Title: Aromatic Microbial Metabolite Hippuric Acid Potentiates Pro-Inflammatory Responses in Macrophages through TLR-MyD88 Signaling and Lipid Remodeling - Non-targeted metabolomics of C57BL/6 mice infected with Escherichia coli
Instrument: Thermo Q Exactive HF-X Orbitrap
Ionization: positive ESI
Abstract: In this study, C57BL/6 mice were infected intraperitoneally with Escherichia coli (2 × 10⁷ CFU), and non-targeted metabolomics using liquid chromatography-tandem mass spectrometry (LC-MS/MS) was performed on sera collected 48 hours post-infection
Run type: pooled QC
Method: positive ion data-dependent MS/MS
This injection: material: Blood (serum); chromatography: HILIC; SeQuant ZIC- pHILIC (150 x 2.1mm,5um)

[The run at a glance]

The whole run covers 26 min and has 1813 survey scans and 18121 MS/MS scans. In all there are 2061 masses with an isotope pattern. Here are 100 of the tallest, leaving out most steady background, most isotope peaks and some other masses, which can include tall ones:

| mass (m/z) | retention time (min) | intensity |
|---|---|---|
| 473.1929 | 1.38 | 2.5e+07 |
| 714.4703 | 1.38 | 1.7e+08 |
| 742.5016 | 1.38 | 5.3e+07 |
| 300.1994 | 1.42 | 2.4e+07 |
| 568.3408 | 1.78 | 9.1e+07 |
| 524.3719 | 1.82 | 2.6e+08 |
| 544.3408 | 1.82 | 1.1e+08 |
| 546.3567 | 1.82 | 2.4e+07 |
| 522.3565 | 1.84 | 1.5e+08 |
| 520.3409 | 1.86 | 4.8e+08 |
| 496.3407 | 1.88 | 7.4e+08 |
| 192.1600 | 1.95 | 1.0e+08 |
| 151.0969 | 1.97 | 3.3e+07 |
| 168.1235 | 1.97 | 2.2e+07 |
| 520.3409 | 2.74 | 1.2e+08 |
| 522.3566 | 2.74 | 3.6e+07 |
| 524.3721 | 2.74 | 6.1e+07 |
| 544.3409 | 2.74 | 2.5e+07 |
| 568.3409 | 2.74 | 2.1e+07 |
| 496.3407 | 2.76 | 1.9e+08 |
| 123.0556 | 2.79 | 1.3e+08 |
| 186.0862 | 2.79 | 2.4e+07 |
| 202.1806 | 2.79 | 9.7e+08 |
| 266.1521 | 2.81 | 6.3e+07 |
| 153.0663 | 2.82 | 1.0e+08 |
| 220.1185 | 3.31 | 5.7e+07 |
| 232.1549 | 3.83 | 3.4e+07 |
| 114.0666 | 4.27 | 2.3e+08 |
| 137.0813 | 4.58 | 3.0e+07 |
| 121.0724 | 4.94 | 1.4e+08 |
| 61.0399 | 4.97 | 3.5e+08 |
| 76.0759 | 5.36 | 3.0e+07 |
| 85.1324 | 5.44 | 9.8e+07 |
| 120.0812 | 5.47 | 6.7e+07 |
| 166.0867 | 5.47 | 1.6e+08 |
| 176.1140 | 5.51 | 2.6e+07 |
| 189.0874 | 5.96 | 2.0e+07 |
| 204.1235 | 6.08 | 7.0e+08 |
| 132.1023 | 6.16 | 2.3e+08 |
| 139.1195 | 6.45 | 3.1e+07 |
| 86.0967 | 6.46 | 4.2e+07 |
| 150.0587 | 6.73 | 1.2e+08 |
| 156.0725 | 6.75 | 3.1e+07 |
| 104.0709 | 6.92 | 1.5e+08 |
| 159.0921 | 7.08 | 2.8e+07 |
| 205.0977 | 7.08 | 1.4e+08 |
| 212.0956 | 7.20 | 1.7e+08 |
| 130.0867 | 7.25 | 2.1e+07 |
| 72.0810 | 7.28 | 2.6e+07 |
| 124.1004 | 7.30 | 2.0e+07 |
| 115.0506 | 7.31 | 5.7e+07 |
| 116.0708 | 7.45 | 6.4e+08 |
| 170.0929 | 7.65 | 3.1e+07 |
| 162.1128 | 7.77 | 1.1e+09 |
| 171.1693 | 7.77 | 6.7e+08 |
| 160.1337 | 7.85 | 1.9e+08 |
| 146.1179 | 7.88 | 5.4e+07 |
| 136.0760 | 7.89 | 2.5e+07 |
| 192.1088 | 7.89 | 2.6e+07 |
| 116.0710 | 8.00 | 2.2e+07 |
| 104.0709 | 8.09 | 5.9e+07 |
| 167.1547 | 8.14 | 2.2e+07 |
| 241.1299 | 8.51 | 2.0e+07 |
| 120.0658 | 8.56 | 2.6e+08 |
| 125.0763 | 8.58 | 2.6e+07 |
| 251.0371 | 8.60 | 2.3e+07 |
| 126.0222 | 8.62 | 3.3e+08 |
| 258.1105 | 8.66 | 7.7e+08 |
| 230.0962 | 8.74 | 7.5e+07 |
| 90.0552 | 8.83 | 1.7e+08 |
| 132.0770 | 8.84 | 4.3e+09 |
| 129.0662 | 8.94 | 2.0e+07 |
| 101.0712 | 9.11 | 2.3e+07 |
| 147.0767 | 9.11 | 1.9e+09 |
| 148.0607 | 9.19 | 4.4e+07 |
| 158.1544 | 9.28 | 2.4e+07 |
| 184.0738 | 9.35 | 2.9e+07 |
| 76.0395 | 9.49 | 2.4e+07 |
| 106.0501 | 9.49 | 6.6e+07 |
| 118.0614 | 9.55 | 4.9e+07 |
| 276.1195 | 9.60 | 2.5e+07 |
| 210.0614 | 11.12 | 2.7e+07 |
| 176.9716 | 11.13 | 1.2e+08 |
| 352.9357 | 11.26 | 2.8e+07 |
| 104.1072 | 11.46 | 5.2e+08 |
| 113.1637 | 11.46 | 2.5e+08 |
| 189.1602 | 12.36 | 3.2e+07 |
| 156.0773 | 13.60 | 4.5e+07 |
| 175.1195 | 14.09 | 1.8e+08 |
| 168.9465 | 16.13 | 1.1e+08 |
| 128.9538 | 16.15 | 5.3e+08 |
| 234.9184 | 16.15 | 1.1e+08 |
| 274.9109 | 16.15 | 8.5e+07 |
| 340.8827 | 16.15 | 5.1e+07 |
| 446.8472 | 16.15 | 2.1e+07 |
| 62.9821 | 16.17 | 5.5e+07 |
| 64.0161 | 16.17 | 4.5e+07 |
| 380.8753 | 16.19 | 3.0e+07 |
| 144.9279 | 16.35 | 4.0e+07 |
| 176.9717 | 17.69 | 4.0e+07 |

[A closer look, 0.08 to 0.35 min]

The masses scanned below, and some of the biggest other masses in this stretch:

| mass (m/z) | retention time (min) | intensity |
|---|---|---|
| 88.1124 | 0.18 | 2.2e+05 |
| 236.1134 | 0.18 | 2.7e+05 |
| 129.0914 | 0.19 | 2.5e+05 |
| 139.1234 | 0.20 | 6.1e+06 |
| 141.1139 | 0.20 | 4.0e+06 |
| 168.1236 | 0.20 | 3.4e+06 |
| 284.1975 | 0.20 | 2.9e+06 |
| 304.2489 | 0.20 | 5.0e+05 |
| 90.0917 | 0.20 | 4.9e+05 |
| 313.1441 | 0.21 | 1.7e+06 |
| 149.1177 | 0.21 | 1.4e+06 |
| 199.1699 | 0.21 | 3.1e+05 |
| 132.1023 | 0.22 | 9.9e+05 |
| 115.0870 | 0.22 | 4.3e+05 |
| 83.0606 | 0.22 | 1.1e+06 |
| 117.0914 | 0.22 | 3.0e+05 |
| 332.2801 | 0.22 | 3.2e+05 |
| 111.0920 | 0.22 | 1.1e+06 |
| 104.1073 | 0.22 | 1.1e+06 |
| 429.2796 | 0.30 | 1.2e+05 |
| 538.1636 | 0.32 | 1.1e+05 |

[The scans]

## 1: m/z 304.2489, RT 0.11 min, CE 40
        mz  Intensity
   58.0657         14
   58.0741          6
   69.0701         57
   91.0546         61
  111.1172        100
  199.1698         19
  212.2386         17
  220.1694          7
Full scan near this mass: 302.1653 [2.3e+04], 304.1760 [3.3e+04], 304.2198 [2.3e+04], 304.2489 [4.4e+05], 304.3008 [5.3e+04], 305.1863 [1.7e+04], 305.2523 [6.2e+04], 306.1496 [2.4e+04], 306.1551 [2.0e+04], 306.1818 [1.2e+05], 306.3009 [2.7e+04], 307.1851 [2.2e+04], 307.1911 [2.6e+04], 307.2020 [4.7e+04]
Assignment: Composition C16H34NO4+; not identified further. Confidence 0.99. Likely class: Carboxylic acids and derivatives.
Peaks:
- 69.0701: C5H9+
- 91.0546: C7H7+
- 111.1172: C8H15+ (loss of C8H19NO4)
- 199.1698: C12H23O2+ (loss of C4H11NO2)
- 212.2386: C14H30N+ (loss of C2H4O4)
- 220.1694: C14H22NO+

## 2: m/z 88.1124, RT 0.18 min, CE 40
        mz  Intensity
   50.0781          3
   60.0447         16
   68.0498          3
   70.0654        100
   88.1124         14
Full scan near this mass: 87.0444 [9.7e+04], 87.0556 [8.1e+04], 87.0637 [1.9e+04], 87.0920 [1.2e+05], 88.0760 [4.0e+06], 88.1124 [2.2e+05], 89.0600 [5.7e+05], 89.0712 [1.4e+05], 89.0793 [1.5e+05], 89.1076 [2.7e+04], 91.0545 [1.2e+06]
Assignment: Tentative composition C5H14N+. The spectrum may be mixed.

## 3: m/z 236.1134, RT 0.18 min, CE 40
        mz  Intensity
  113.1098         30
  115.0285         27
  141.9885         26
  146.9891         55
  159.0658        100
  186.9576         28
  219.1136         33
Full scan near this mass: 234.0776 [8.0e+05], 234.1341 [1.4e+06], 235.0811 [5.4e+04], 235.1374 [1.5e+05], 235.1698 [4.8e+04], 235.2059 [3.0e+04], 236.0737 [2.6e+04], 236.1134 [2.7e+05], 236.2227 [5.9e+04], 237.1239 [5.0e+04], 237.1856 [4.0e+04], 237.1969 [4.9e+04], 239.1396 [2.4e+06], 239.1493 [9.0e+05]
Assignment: Tentatively triacetin, CC(=O)OCC(COC(C)=O)OC(C)=O (C9H14O6, [M+NH4]+).

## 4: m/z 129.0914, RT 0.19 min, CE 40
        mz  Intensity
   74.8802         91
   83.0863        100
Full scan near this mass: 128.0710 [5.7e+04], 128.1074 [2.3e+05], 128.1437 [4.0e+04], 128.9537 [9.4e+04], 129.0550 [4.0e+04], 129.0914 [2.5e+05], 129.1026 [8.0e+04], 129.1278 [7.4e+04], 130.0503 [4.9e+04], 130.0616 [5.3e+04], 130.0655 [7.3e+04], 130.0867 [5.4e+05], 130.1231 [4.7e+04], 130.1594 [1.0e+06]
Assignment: Composition C7H13O2+; not identified further. This ion alone may not settle the call. Confidence 0.93.
Peaks:
- 83.0863: C6H11+ (loss of CH2O2)

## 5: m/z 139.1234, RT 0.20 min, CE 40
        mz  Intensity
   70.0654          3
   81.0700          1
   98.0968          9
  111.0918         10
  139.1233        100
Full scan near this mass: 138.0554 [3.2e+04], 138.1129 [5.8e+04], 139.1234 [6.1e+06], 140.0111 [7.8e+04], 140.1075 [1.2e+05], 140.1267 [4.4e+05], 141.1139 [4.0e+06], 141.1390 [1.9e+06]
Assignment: Composition C8H15N2+; not identified further. Confidence 1.00.
Peaks:
- 70.0654: C4H8N+ (loss of C4H7N)
- 81.0700: C6H9+ (loss of C2H6N2)
- 98.0968: C6H12N+ (loss of C2H3N)
- 111.0918: C6H11N2+ (loss of C2H4)
- 139.1233: C8H15N2+ (precursor)

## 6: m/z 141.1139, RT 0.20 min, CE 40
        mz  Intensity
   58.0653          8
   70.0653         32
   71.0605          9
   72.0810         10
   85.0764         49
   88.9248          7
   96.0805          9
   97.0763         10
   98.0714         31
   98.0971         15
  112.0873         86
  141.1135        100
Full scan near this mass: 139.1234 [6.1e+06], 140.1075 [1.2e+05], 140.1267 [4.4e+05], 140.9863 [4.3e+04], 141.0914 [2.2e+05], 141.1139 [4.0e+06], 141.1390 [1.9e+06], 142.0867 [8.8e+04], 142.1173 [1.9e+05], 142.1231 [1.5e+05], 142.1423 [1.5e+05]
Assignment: Ion C6H13N4+, likely [M+H]+ of C6H12N4; structure open. Confidence 0.98. Likely class: Diazinanes.
Peaks:
- 58.0653: C3H8N+ (loss of C3H5N3)
- 70.0653: C4H8N+ (loss of C2H5N3)
- 71.0605: C3H7N2+ (loss of C3H6N2)
- 72.0810: C4H10N+ (loss of C2H3N3)
- 85.0764: C4H9N2+ (loss of C2H4N2)
- 97.0763: C5H9N2+ (loss of CH4N2)
- 98.0714: C4H8N3+ (loss of C2H5N)
- 112.0873: C5H10N3+ (loss of CH3N)
- 141.1135: C6H13N4+ (precursor)

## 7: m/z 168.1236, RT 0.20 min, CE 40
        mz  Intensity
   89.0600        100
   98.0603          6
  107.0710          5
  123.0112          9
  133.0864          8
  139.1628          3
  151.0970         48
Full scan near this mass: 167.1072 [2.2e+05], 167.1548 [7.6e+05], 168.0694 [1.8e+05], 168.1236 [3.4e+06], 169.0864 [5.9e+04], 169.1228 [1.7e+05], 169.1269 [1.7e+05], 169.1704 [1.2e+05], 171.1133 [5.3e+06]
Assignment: [M+NH4]+ of C6H14O4; a weak lead is Triethylene glycol, OCCOCCOCCO or something close to it. Confidence 0.52. Likely class: Organooxygen compounds.
Possible structures for C6H14O4 [M+NH4]+ (probability):
- 49% Triethylene glycol, OCCOCCOCCO
- 51% none of these
Peaks:
- 89.0600: C4H9O2+
- 107.0710: C4H11O3+ (loss of C2H7NO)
- 133.0864: C6H13O3+ (loss of H2O + NH3)
- 151.0970: C6H15O4+ (loss of NH3)

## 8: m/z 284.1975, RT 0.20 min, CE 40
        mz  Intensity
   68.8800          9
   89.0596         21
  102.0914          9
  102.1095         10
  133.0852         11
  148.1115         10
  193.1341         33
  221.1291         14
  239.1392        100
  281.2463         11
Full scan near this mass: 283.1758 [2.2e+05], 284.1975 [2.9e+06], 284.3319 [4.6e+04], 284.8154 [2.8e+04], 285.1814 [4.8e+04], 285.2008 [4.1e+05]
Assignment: Tentative composition C14H26N3O3+. Confidence 0.57.
Peaks:
- 102.0914: C5H12NO+ (loss of C9H14N2O2)
- 148.1115: C10H14N+ (loss of C4H12N2O3)
- 193.1341: C11H17N2O+ (loss of C3H9NO2)
- 221.1291: C12H17N2O2+
- 239.1392: C12H19N2O3+ (loss of C2H7N)

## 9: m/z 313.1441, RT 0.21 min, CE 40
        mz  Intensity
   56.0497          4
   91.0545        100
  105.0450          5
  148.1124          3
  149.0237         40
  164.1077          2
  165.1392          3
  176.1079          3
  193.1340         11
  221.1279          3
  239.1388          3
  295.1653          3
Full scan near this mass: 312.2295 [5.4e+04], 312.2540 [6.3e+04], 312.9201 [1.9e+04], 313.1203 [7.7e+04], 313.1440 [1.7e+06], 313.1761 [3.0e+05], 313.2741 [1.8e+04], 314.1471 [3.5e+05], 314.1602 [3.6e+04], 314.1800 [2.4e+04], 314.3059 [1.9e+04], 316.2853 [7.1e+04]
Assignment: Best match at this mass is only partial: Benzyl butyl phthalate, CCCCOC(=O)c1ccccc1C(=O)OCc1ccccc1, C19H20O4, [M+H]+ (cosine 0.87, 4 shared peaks). No confident formula. Low-mass fragments fit 91.0545 C7H7+. Often a marker: 91.0545 (benzyl or tropylium); isomers are possible.

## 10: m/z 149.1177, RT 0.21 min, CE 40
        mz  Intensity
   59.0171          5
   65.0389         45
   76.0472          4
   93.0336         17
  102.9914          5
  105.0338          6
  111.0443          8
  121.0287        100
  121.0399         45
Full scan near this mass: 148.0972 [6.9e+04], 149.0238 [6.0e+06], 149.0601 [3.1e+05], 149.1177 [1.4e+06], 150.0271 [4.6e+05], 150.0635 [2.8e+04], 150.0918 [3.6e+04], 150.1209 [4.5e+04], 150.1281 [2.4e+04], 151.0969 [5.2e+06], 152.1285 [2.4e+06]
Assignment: Tentative composition C7H17O3+. The spectrum may be mixed.

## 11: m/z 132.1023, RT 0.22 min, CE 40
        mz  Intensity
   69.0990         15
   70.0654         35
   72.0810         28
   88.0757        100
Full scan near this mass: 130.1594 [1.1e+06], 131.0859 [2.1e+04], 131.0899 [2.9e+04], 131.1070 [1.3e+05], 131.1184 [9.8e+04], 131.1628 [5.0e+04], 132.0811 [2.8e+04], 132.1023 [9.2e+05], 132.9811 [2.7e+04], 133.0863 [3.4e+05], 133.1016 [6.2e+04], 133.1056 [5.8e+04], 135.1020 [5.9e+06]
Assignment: Composition C6H14NO2+; not identified further. Confidence 0.99.
Peaks:
- 70.0654: C4H8N+ (loss of C2H6O2)
- 72.0810: C4H10N+ (loss of C2H4O2)
- 88.0757: C4H10NO+ (loss of C2H4O)

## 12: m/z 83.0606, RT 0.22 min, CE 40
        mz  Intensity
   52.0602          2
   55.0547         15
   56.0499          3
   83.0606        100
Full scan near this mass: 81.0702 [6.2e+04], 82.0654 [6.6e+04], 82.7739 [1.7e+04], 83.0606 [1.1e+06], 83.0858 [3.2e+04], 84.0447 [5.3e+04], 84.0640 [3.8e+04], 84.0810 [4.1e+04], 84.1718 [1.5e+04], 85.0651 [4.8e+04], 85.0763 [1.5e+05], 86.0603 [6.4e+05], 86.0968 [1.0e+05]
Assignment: Ion C4H7N2+, likely [M+H]+ of C4H6N2; structure open.

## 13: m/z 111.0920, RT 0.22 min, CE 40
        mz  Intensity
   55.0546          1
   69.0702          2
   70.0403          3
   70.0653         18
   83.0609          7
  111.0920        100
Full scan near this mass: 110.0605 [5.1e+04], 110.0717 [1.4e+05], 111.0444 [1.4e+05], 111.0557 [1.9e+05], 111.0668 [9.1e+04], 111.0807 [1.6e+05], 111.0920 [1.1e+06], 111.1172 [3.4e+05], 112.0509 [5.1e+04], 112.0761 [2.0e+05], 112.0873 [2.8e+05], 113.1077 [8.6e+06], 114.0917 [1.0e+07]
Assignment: Composition C6H11N2+; not identified further. Confidence 1.00.
Peaks:
- 55.0546: C4H7+ (loss of C2H4N2)
- 69.0702: C5H9+ (loss of CH2N2)
- 70.0653: C4H8N+ (loss of C2H3N)
- 83.0609: C4H7N2+ (loss of C2H4)
- 111.0920: C6H11N2+ (precursor)

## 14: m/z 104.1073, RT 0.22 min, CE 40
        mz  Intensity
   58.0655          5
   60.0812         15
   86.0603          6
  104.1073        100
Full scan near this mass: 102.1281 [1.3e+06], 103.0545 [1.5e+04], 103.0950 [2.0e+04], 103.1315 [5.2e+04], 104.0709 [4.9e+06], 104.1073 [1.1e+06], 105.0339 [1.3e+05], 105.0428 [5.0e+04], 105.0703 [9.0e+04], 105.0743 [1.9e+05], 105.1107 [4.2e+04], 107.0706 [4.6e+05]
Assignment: [M]+ of C5H14NO; a weak lead is Choline, C[N+](C)(C)CCO or something close to it. Confidence 0.61. Likely class: Organonitrogen compounds. The spectrum may be mixed.
Possible structures for C5H14NO [M]+ (probability):
- 46% Choline, C[N+](C)(C)CCO
- 54% none of these
Peaks:
- 58.0655: C3H8N+ (loss of C2H6O)
- 60.0812: C3H10N+ (loss of C2H4O)
- 104.1073: C5H14NO+ (precursor)

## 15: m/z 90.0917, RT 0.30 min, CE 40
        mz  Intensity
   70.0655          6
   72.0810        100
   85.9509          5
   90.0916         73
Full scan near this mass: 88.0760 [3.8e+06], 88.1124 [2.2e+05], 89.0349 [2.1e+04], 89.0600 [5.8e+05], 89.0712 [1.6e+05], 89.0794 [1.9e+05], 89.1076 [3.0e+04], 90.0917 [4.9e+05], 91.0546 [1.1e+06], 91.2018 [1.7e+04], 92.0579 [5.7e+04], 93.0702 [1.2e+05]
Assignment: Ion C4H12NO+, likely [M+H]+ of C4H11NO; structure open. Confidence 0.91.
Possible structures for C4H11NO [M+H]+ (probability):
- 41% Dimethylethanolamine, CN(C)CCO
- 9% 2-(ethylamino)ethanol, CCNCCO
- 6% N-methylpropan-1-amine oxide, CCC[NH+](C)[O-]
- 44% none of these
Peaks:
- 72.0810: C4H10N+ (loss of H2O)
- 90.0916: C4H12NO+ (precursor)

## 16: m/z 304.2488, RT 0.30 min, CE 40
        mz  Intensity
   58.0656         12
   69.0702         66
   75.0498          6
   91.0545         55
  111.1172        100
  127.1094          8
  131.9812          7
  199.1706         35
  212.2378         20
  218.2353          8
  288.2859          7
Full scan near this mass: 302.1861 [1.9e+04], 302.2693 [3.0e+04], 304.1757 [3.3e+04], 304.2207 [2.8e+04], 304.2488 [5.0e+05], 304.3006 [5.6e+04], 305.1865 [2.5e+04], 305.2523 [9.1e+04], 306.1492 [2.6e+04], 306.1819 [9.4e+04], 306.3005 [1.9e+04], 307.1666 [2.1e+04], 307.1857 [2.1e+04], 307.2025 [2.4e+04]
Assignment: Composition C16H34NO4+; not identified further. Confidence 0.99. Likely class: Carboxylic acids and derivatives.
Peaks:
- 69.0702: C5H9+
- 91.0545: C7H7+
- 111.1172: C8H15+ (loss of C8H19NO4)
- 199.1706: C12H23O2+ (loss of C4H11NO2)
- 212.2378: C14H30N+ (loss of C2H4O4)

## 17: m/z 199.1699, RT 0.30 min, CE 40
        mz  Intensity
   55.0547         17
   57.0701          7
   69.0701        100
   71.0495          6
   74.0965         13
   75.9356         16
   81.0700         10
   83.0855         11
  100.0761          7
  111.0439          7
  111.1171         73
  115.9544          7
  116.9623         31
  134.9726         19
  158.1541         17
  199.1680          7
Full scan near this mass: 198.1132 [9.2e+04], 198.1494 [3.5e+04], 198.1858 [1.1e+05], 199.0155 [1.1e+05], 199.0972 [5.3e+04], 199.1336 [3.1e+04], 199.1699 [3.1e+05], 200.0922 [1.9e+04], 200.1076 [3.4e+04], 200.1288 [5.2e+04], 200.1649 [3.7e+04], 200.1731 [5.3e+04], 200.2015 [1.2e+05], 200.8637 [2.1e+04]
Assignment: Composition C12H23O2+; not identified further. Confidence 1.00.
Peaks:
- 55.0547: C4H7+ (loss of C8H16O2)
- 57.0701: C4H9+ (loss of C8H14O2)
- 69.0701: C5H9+ (loss of C7H14O2)
- 71.0495: C4H7O+ (loss of C8H16O)
- 81.0700: C6H9+ (loss of C6H14O2)
- 83.0855: C6H11+ (loss of C6H12O2)
- 111.1171: C8H15+ (loss of C4H8O2)
- 199.1680: C12H23O2+ (precursor)

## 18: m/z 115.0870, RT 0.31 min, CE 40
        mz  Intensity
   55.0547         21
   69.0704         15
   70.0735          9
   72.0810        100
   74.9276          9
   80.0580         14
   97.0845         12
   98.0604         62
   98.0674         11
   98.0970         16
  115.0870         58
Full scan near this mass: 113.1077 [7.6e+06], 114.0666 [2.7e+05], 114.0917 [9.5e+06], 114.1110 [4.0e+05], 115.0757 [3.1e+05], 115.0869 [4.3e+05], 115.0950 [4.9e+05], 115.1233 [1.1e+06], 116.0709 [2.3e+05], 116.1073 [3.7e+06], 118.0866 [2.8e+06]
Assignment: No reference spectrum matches. Formula candidates: C5H11N2O+ 0.91. If right, neutral C5H10N2O, [M+H]+. If C5H11N2O+: assigned product ions: 98.0604 C5H8NO+, 72.0810 C4H10N+, 55.0547 C4H7+. Neutral losses: NH3 to 98.0604, HNCO to 72.0810. The spectrum may be mixed.

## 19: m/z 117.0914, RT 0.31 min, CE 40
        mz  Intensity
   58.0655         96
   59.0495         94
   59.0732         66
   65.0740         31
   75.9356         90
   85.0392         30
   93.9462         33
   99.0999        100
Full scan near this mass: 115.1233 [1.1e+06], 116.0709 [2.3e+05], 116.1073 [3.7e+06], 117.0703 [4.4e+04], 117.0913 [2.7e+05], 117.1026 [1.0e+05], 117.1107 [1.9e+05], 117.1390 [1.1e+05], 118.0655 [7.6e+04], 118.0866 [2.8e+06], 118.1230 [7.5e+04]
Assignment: Tentative composition C6H13O2+. Some main peaks are unassigned, so the spectrum may be mixed. The spectrum may be mixed.

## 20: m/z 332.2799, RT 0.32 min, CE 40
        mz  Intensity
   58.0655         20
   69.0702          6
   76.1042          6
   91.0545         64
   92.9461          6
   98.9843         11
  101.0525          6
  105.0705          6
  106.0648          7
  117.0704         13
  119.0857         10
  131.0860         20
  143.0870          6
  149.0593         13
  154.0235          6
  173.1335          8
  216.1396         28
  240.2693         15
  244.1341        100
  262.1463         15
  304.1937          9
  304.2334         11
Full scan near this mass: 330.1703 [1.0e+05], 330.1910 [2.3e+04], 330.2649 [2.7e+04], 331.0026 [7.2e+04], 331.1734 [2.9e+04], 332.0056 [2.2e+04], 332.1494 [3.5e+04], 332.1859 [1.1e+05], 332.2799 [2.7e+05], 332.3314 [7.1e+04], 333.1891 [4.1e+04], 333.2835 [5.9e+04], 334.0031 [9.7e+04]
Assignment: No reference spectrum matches. No confident formula. Low-mass fragments fit 131.0860 C10H11+, 119.0857 C9H11+, 117.0704 C9H9+, 106.0648 C7H8N+, 105.0705 C8H9+, 91.0545 C7H7+, 69.0702 C5H9+, 58.0655 C3H8N+. Often a marker: 91.0545 (benzyl or tropylium); isomers are possible.

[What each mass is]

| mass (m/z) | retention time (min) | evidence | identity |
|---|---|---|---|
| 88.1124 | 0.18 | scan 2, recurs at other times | tentatively C5H14N+ (the spectrum may be mixed) (perhaps background, or a peak's tail) |
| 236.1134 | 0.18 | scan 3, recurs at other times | tentatively triacetin, C9H14O6 [M+NH4]+ (perhaps background, or a peak's tail) |
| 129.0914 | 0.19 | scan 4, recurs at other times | probably C7H13O2+ (perhaps background, or a peak's tail) |
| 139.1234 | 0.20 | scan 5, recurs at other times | C8H15N2+ (perhaps background, or a peak's tail) |
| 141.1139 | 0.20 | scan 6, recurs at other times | probably C6H12N4 [M+H]+ (perhaps background, or a peak's tail) |
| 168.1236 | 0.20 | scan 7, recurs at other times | tentatively Triethylene glycol or an isomer, C6H14O4 [M+NH4]+, usually a lab contaminant (perhaps background, or a peak's tail) |
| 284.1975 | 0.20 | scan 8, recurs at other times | tentatively C14H26N3O3+ (perhaps background, or a peak's tail) |
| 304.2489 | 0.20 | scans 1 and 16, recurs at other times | C16H34NO4+ (perhaps background, or a peak's tail) |
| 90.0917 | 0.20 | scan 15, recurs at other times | probably C4H11NO [M+H]+ (perhaps background, or a peak's tail) |
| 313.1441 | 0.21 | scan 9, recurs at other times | unknown (perhaps background, or a peak's tail) |
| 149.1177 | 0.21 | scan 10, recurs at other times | tentatively C7H17O3+ (the spectrum may be mixed) (perhaps background, or a peak's tail) |
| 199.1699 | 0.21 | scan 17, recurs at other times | C12H23O2+ (perhaps background, or a peak's tail) |
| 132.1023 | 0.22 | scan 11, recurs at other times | C6H14NO2+ (perhaps background, or a peak's tail) |
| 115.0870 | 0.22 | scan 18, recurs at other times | unknown (perhaps background, or a peak's tail) |
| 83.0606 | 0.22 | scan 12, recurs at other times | probably C4H6N2 [M+H]+ (perhaps background, or a peak's tail) |
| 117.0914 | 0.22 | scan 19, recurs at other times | tentatively C6H13O2+ (the spectrum may be mixed) (perhaps background, or a peak's tail) |
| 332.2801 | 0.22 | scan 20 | unknown |
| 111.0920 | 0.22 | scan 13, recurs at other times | C6H11N2+ (perhaps background, or a peak's tail) |
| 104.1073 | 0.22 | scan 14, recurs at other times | tentatively Choline or an isomer, C5H14NO [M]+ (the spectrum may be mixed) (perhaps background, or a peak's tail) |
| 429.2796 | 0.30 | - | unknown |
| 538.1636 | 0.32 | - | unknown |